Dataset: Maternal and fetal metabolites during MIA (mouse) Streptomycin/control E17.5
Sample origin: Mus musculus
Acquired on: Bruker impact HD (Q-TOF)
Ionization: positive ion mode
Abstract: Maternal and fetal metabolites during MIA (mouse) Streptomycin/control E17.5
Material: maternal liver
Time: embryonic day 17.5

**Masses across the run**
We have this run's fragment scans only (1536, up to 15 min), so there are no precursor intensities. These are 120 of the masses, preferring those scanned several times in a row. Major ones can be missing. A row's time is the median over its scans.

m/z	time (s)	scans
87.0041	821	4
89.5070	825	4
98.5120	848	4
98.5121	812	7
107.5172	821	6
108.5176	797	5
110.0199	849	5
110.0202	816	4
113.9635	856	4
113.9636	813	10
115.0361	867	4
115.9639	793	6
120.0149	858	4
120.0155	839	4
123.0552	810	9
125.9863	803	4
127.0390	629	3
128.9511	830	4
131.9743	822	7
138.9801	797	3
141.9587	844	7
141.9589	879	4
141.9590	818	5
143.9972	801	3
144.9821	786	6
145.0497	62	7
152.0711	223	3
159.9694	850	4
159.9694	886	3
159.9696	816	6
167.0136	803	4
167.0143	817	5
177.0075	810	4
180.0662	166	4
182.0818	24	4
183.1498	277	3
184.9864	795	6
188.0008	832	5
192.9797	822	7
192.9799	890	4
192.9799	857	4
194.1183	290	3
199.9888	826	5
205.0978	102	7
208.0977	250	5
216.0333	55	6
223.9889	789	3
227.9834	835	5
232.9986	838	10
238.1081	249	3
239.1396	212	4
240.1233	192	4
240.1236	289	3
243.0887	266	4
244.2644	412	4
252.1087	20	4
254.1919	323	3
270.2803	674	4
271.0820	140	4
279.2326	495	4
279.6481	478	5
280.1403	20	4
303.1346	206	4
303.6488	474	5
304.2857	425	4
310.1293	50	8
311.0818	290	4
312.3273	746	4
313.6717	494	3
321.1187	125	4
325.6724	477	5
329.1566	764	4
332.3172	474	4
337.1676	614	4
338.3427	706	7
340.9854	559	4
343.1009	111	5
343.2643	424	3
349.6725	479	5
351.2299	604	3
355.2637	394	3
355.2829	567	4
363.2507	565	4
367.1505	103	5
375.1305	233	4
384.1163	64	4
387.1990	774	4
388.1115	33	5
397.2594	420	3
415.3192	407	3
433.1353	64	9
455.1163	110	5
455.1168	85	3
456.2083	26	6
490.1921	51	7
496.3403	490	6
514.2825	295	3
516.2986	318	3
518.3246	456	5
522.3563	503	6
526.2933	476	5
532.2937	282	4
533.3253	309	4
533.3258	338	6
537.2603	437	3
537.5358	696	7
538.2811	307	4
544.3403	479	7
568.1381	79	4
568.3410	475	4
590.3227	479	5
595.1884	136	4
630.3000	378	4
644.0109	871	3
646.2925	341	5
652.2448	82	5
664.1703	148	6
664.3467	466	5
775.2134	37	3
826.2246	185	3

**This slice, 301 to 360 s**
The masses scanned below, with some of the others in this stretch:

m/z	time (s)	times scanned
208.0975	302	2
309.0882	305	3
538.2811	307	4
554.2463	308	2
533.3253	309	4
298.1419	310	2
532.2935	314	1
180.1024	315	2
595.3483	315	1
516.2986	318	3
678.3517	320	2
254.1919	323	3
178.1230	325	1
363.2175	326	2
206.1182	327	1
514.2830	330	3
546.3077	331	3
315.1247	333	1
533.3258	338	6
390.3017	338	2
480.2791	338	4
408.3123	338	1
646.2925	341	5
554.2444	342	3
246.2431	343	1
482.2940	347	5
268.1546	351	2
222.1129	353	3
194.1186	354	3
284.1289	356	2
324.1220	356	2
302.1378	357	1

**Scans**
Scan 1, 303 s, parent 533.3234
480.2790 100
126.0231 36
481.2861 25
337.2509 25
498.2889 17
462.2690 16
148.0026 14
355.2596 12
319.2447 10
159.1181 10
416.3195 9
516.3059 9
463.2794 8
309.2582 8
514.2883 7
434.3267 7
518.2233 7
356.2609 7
Likely formula C26H45NO7S ([M+NH4]+, ion C26H49N2O7S+). Class: Steroids and steroid derivatives.
Fragment ions: 498.2889: C26H44NO6S+ (loss of H2O + NH3); 480.2790: C26H42NO5S+ (loss of 2 H2O + NH3); 462.2690: C26H40NO4S+; 434.3267: C26H44NO4+; 416.3195: C23H46NO3S+; 355.2596: C19H35N2O4+; 309.2582: C23H33+; 159.1181: C12H15+; 126.0231: C2H8NO3S+

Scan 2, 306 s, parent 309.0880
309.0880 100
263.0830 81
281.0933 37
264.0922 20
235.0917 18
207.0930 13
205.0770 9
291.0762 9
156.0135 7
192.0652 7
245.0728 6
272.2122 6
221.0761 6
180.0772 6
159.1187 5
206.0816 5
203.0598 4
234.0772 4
Likely formula C17H12N2O4 ([M+H]+, ion C17H13N2O4+). This scan alone may not settle the call.
Fragment ions: 309.0880: C17H13N2O4+ precursor; 291.0762: C17H11N2O3+ (loss of H2O); 281.0933: C16H13N2O3+ (loss of CO); 263.0830: C16H11N2O2+ (loss of CH2O2); 245.0728: C16H9N2O+ (loss of CH2O2 + H2O); 207.0930: C14H11N2+; 205.0770: C14H9N2+
Possible structures for C17H12N2O4 [M+H]+ (probability): Flazin, O=C(O)c1cc2c([nH]c3ccccc32)c(-c2ccc(CO)o2)n1 (0.33); something else (0.67)

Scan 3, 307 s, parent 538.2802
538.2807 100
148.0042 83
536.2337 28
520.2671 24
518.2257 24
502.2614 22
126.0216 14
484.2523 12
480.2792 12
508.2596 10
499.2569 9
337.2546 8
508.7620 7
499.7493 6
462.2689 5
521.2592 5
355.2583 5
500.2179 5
Comes out with scan 1, and together they fit one molecule, C26H45NO7S, as [M+NH4]+ there and [M+Na]+ here. That would make the ion C26H45NNaO7S+.
Fragment ions: 538.2807: C26H45NNaO7S+ precursor; 521.2592: C26H42NaO7S+ (loss of NH3); 126.0216: C2H8NO3S+
Possible structures for C26H45NO7S [M+Na]+ (probability): taurohyocholic acid, CC(CCC(=O)NCCS(=O)(=O)O)C1CCC2C3C(O)C(O)C4CC(O)CCC4(C)C3CCC12C (0.08); CC(CCC(=O)NCCS(=O)(=O)O)C1CCC2C3(O)CCC4CC(O)CCC4(C)C3CC(O)C12C (0.04); something else (0.88)

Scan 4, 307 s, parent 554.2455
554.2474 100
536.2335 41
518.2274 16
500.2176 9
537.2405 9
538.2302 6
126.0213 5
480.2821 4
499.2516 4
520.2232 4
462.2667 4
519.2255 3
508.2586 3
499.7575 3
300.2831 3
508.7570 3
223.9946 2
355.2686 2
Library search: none. No confident formula. Mass differences fit H2O to 536.2335, 2 H2O to 518.2274, 3 H2O to 500.2176.

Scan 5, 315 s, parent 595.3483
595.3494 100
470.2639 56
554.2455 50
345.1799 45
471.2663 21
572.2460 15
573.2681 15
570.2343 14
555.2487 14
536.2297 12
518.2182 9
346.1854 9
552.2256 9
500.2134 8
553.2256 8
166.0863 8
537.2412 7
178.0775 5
Tentative composition C33H47N4O6+. This scan alone may not settle the call.

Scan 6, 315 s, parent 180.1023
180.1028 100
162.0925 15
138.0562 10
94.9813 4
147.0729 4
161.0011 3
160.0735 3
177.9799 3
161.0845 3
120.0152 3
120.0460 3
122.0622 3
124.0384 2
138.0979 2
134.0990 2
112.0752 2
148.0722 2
Likely formula C10H13NO2 ([M+H]+, ion C10H14NO2+). This scan alone may not settle the call.
Fragment ions: 180.1028: C10H14NO2+ precursor; 162.0925: C10H12NO+ (loss of H2O); 138.0562: C7H8NO2+ (loss of C3H6); 124.0384: C6H6NO2+ (loss of C4H8); 112.0752: C6H10NO+ (loss of C4H4O)

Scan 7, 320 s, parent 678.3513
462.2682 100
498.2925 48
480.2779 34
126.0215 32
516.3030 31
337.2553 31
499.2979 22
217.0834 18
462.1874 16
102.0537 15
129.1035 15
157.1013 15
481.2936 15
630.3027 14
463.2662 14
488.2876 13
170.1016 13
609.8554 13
Tentative composition C32H56NO12S+.
Fragment ions: 481.2936: C30H41O5+; 462.2682: C22H40NO9+; 157.1013: C12H13+; 126.0215: C2H8NO3S+
Possible structures for C32H55NO12S [M+H]+ (probability): CC(CCC(=O)NCCS(=O)(=O)O)C1CCC2C3C(O)CC4CC(OC5OC(CO)C(O)C(O)C5O)CCC4(C)C3CC(O)C12C (0.21); something else (0.79)

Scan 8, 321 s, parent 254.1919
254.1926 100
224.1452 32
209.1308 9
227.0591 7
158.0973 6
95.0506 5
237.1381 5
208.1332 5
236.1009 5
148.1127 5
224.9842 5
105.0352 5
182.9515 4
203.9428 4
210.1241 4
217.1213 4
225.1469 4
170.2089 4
Tentative composition C18H24N+.

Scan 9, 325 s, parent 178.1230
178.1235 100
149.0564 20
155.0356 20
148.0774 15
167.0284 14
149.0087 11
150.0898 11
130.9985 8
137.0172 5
Tentative composition C11H16NO+.

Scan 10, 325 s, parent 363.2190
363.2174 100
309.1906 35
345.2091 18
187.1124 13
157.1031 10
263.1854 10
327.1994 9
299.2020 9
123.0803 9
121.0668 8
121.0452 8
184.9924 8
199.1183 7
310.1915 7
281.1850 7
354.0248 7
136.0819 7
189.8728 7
Tentative composition C21H31O5+.

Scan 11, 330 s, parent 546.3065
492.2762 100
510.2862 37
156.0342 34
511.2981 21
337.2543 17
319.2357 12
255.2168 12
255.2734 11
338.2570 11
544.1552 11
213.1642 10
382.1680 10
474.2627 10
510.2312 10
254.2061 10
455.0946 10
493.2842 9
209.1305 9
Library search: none. No confident formula. Mass differences fit 2 H2O to 510.2862, 3 H2O to 492.2762.

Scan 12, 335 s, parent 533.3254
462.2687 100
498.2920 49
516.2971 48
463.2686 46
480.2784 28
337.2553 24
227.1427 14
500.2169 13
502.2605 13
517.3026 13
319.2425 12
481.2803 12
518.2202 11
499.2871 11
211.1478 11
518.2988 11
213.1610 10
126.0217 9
Likely Taurocholic acid, CC(CCC(=O)NCCS(=O)(=O)O)C1CCC2C3C(O)CC4CC(O)CCC4(C)C3CC(O)C12C or a close isomer (C26H45NO7S, [M+NH4]+). Class: Steroids and steroid derivatives.
Fragment ions: 516.2971: C26H46NO7S+ (loss of NH3); 499.2871: C25H43N2O6S+; 498.2920: C26H44NO6S+ (loss of H2O + NH3); 480.2784: C26H42NO5S+ (loss of 2 H2O + NH3); 462.2687: C26H40NO4S+; 227.1427: C16H19O+; 213.1610: C11H21N2O2+; 211.1478: C16H19+; 126.0217: C2H8NO3S+
Possible structures for C26H45NO7S [M+NH4]+ (probability): Taurocholic acid, CC(CCC(=O)NCCS(=O)(=O)O)C1CCC2C3C(O)CC4CC(O)CCC4(C)C3CC(O)C12C (0.37); CC(CCC(=O)NCCS(=O)(=O)O)C1CCC2C3(O)CCC4CC(O)CCC4(C)C3CC(O)C12C (0.09); CC(CCC(=O)NCCS(=O)(=O)O)C1CCC2C3C(O)CC4CC(O)CCC4(C)C3(O)CCC12C (0.05); CC1CC(O)CC2CC(O)C3C(CC(O)C4(C)C(C(C)CCC(=O)NCCS(=O)(=O)O)CCC34)C12 (0.05); CC(CCC(=O)NCCS(=O)(=O)O)C1C(O)CC2C3C(O)CC4CC(O)CCC4(C)C3CCC21C (0.04); something else (0.40)

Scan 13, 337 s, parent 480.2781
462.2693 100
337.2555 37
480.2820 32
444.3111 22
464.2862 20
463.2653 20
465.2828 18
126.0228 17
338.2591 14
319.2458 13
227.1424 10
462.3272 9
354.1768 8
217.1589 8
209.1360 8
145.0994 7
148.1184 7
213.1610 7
Appears at about the same time as scan 12, and the two masses fit one molecule, C26H45NO7S, as [M+NH4]+ there and [M+H-2H2O]+ here. That would make the ion C26H42NO5S+.
Fragment ions: 480.2820: C26H42NO5S+ precursor; 462.2693: C26H40NO4S+ (loss of H2O); 354.1768: C18H28NO4S+; 319.2458: C21H35S+; 227.1424: C16H19O+; 217.1589: C15H21O+; 209.1360: C13H21S+; 126.0228: C2H8NO3S+

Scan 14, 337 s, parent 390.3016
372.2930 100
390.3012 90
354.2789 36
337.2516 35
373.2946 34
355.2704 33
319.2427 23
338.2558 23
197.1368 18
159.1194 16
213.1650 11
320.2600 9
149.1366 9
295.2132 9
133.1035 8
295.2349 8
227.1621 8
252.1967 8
The ion is C24H40NO3+. Class: Steroids and steroid derivatives.
Fragment ions: 390.3012: C24H40NO3+ precursor; 372.2930: C24H38NO2+ (loss of H2O); 354.2789: C24H36NO+ (loss of 2 H2O); 337.2516: C24H33O+ (loss of 2 H2O + NH3); 320.2600: C20H34NO2+ (loss of C4H6O); 319.2427: C24H31+; 252.1967: C15H26NO2+; 213.1650: C16H21+
Possible structures for C24H39NO3 [M+H]+ (probability): CC(CCC(N)=O)C1CCC2C3C(=O)CC4CC(O)CCC4(C)C3CCC12C (0.14); something else (0.86)

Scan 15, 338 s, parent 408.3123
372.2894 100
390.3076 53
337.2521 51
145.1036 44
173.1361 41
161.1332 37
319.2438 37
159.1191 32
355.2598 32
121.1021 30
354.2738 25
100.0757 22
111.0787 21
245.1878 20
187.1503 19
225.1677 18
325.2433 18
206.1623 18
The ion is C24H42NO4+.

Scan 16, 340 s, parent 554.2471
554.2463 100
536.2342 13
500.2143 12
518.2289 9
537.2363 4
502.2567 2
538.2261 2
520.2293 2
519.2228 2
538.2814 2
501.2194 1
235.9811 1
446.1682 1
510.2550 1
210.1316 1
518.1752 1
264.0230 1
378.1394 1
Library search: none. No confident formula. Mass differences fit H2O to 536.2342, 2 H2O to 518.2289, 3 H2O to 500.2143.

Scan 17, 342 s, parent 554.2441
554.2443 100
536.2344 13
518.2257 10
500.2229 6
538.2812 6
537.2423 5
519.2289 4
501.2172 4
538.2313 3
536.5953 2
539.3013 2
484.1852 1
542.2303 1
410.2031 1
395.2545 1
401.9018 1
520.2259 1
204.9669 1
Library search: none. No confident formula. Mass differences fit H2O to 536.2344, 2 H2O to 518.2257.

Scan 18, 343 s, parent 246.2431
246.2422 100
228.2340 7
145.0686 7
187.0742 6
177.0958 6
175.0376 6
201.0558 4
Likely formula C14H31NO2 ([M+H]+, ion C14H32NO2+).

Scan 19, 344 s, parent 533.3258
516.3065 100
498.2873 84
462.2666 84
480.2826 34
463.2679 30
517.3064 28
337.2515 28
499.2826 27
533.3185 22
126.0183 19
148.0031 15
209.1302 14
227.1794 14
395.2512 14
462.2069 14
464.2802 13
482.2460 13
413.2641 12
The ion is C26H49N2O7S+. Class: Steroids and steroid derivatives.
Fragment ions: 499.2826: C25H43N2O6S+; 498.2873: C26H44NO6S+ (loss of H2O + NH3); 480.2826: C26H42NO5S+ (loss of 2 H2O + NH3); 462.2666: C26H40NO4S+; 227.1794: C17H23+; 209.1302: C11H17N2O2+; 126.0183: C5H4NO3+

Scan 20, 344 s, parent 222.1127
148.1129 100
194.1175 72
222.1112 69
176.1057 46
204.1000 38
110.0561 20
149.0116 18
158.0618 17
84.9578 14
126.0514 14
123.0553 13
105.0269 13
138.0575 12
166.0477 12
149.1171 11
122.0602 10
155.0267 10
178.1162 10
Likely formula C12H15NO3 ([M+H]+, ion C12H16NO3+).

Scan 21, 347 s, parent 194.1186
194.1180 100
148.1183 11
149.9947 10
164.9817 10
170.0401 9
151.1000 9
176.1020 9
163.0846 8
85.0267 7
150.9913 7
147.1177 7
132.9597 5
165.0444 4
Tentative composition C11H16NO2+. This scan alone may not settle the call.

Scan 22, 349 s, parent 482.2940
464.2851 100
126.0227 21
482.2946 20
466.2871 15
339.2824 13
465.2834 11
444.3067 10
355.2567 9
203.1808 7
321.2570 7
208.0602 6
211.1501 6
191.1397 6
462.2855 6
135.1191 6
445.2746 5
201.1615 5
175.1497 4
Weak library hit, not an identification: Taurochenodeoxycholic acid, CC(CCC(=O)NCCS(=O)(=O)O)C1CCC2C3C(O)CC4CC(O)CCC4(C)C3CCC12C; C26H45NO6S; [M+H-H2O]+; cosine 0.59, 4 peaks. No confident formula. Mass differences fit H2O to 464.2851.

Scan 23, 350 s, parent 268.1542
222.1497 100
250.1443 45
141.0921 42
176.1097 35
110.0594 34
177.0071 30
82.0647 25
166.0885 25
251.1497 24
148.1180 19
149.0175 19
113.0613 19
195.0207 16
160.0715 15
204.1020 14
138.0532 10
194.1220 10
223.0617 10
Likely formula C14H21NO4 ([M+H]+, ion C14H22NO4+).
Fragment ions: 250.1443: C14H20NO3+ (loss of H2O); 222.1497: C13H20NO2+ (loss of CH2O2); 204.1020: C12H14NO2+; 141.0921: C8H13O2+; 110.0594: C6H8NO+; 82.0647: C5H8N+

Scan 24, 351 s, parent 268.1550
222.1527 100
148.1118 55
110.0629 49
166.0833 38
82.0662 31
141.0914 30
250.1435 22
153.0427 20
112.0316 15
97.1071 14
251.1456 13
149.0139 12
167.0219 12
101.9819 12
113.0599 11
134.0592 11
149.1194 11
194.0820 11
Likely formula C14H21NO4 ([M+H]+, ion C14H22NO4+).

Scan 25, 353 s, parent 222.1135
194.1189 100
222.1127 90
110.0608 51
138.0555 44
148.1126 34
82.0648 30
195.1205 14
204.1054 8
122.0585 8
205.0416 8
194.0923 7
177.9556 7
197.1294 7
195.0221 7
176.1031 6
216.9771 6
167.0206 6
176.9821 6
Likely formula C12H15NO3 ([M+H]+, ion C12H16NO3+).
Fragment ions: 222.1127: C12H16NO3+ precursor; 194.1189: C11H16NO2+ (loss of CO); 148.1126: C10H14N+ (loss of C2H2O3); 138.0555: C7H8NO2+ (loss of C5H8O); 110.0608: C6H8NO+; 82.0648: C5H8N+
Possible structures for C12H15NO3 [M+H]+ (probability): CCC(C)C1C(=O)OCc2ccc(C=O)n21 (0.23); Cc1ccc(C=O)n1C1C(=O)OC(C)C1C (in silico) (0.03); something else (0.74)

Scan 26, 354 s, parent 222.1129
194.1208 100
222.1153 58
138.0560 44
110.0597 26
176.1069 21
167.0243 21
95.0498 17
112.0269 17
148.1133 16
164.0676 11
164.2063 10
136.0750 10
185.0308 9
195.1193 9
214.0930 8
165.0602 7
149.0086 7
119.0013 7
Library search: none. No confident formula. Mass differences fit CH2O2 to 176.1069, C2H2O3 to 148.1133. Small ions: 148.1133 C10H14N+, 138.0560 C7H8NO2+.

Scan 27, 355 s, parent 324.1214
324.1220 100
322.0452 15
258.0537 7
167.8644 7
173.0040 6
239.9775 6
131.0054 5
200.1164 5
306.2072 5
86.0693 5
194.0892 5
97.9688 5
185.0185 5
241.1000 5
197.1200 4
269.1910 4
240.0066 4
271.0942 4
Tentative composition C17H19NNaO4+. Another ion of the same compound would help confirm this.

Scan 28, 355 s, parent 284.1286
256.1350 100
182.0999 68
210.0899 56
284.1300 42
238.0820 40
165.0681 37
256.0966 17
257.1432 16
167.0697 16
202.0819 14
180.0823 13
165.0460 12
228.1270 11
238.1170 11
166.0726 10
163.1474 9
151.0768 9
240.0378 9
Likely formula C17H17NO3 ([M+H]+, ion C17H18NO3+).

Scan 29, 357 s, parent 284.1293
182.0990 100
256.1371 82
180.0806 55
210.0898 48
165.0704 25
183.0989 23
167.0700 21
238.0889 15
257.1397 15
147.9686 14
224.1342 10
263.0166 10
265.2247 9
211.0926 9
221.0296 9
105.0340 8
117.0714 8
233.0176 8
The ion is C17H18NO3+. This scan alone may not settle the call.

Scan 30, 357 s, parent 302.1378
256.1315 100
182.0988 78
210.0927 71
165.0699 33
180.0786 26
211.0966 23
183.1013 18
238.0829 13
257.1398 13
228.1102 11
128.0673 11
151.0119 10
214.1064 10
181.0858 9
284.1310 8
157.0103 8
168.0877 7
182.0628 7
The ion is C17H20NO4+. This scan alone may not settle the call.

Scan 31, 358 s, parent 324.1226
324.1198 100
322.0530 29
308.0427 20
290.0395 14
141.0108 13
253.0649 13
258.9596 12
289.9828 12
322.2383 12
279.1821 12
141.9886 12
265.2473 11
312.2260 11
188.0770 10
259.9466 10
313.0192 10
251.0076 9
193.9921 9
Tentative composition C17H19NNaO4+. Another ion of the same compound would help confirm this. Much of the strong signal is not assigned to this ion.

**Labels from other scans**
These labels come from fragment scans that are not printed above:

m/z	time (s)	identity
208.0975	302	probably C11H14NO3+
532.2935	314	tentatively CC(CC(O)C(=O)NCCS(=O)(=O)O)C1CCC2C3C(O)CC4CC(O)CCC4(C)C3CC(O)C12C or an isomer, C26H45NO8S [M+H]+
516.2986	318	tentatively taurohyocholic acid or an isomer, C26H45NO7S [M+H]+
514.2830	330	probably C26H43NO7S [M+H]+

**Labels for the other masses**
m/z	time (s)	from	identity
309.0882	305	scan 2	probably C17H12N2O4 [M+H]+
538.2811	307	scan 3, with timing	probably [M+Na]+ of the molecule that gives 533.3253 (C26H45NO7S)
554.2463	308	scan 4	unassigned
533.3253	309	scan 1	probably C26H45NO7S [M+NH4]+
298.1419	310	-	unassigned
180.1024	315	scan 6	probably C10H13NO2 [M+H]+
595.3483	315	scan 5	tentatively C33H47N4O6+
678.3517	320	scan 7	tentatively C32H56NO12S+
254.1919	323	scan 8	tentatively C18H24N+
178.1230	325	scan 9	tentatively C11H16NO+
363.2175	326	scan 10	tentatively C21H31O5+
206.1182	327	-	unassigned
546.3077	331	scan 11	unassigned
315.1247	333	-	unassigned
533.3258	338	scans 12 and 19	likely Taurocholic acid or an isomer, C26H45NO7S [M+NH4]+
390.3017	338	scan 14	C24H40NO3+
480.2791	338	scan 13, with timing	probably [M+H-2H2O]+ of the molecule that gives 533.3258 (likely Taurocholic acid or an isomer)
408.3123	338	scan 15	probably C24H42NO4+
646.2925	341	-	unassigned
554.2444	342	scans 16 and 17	unassigned
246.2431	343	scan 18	probably C14H31NO2 [M+H]+
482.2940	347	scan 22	unassigned
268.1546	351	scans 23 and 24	probably C14H21NO4 [M+H]+
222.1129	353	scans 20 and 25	probably C12H15NO3 [M+H]+
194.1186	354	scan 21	tentatively C11H16NO2+
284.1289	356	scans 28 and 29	probably C17H17NO3 [M+H]+
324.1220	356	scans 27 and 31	tentatively C17H19NNaO4+
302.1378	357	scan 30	probably C17H20NO4+

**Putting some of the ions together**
- At 309 s, 2 masses probably come from one molecule, C26H45NO7S: 533.3253 [M+NH4]+ and 538.2811 [M+Na]+.
- At 338 s, 2 masses probably come from one molecule, likely Taurocholic acid or an isomer (C26H45NO7S): 533.3258 [M+NH4]+ and 480.2791 [M+H-2H2O]+.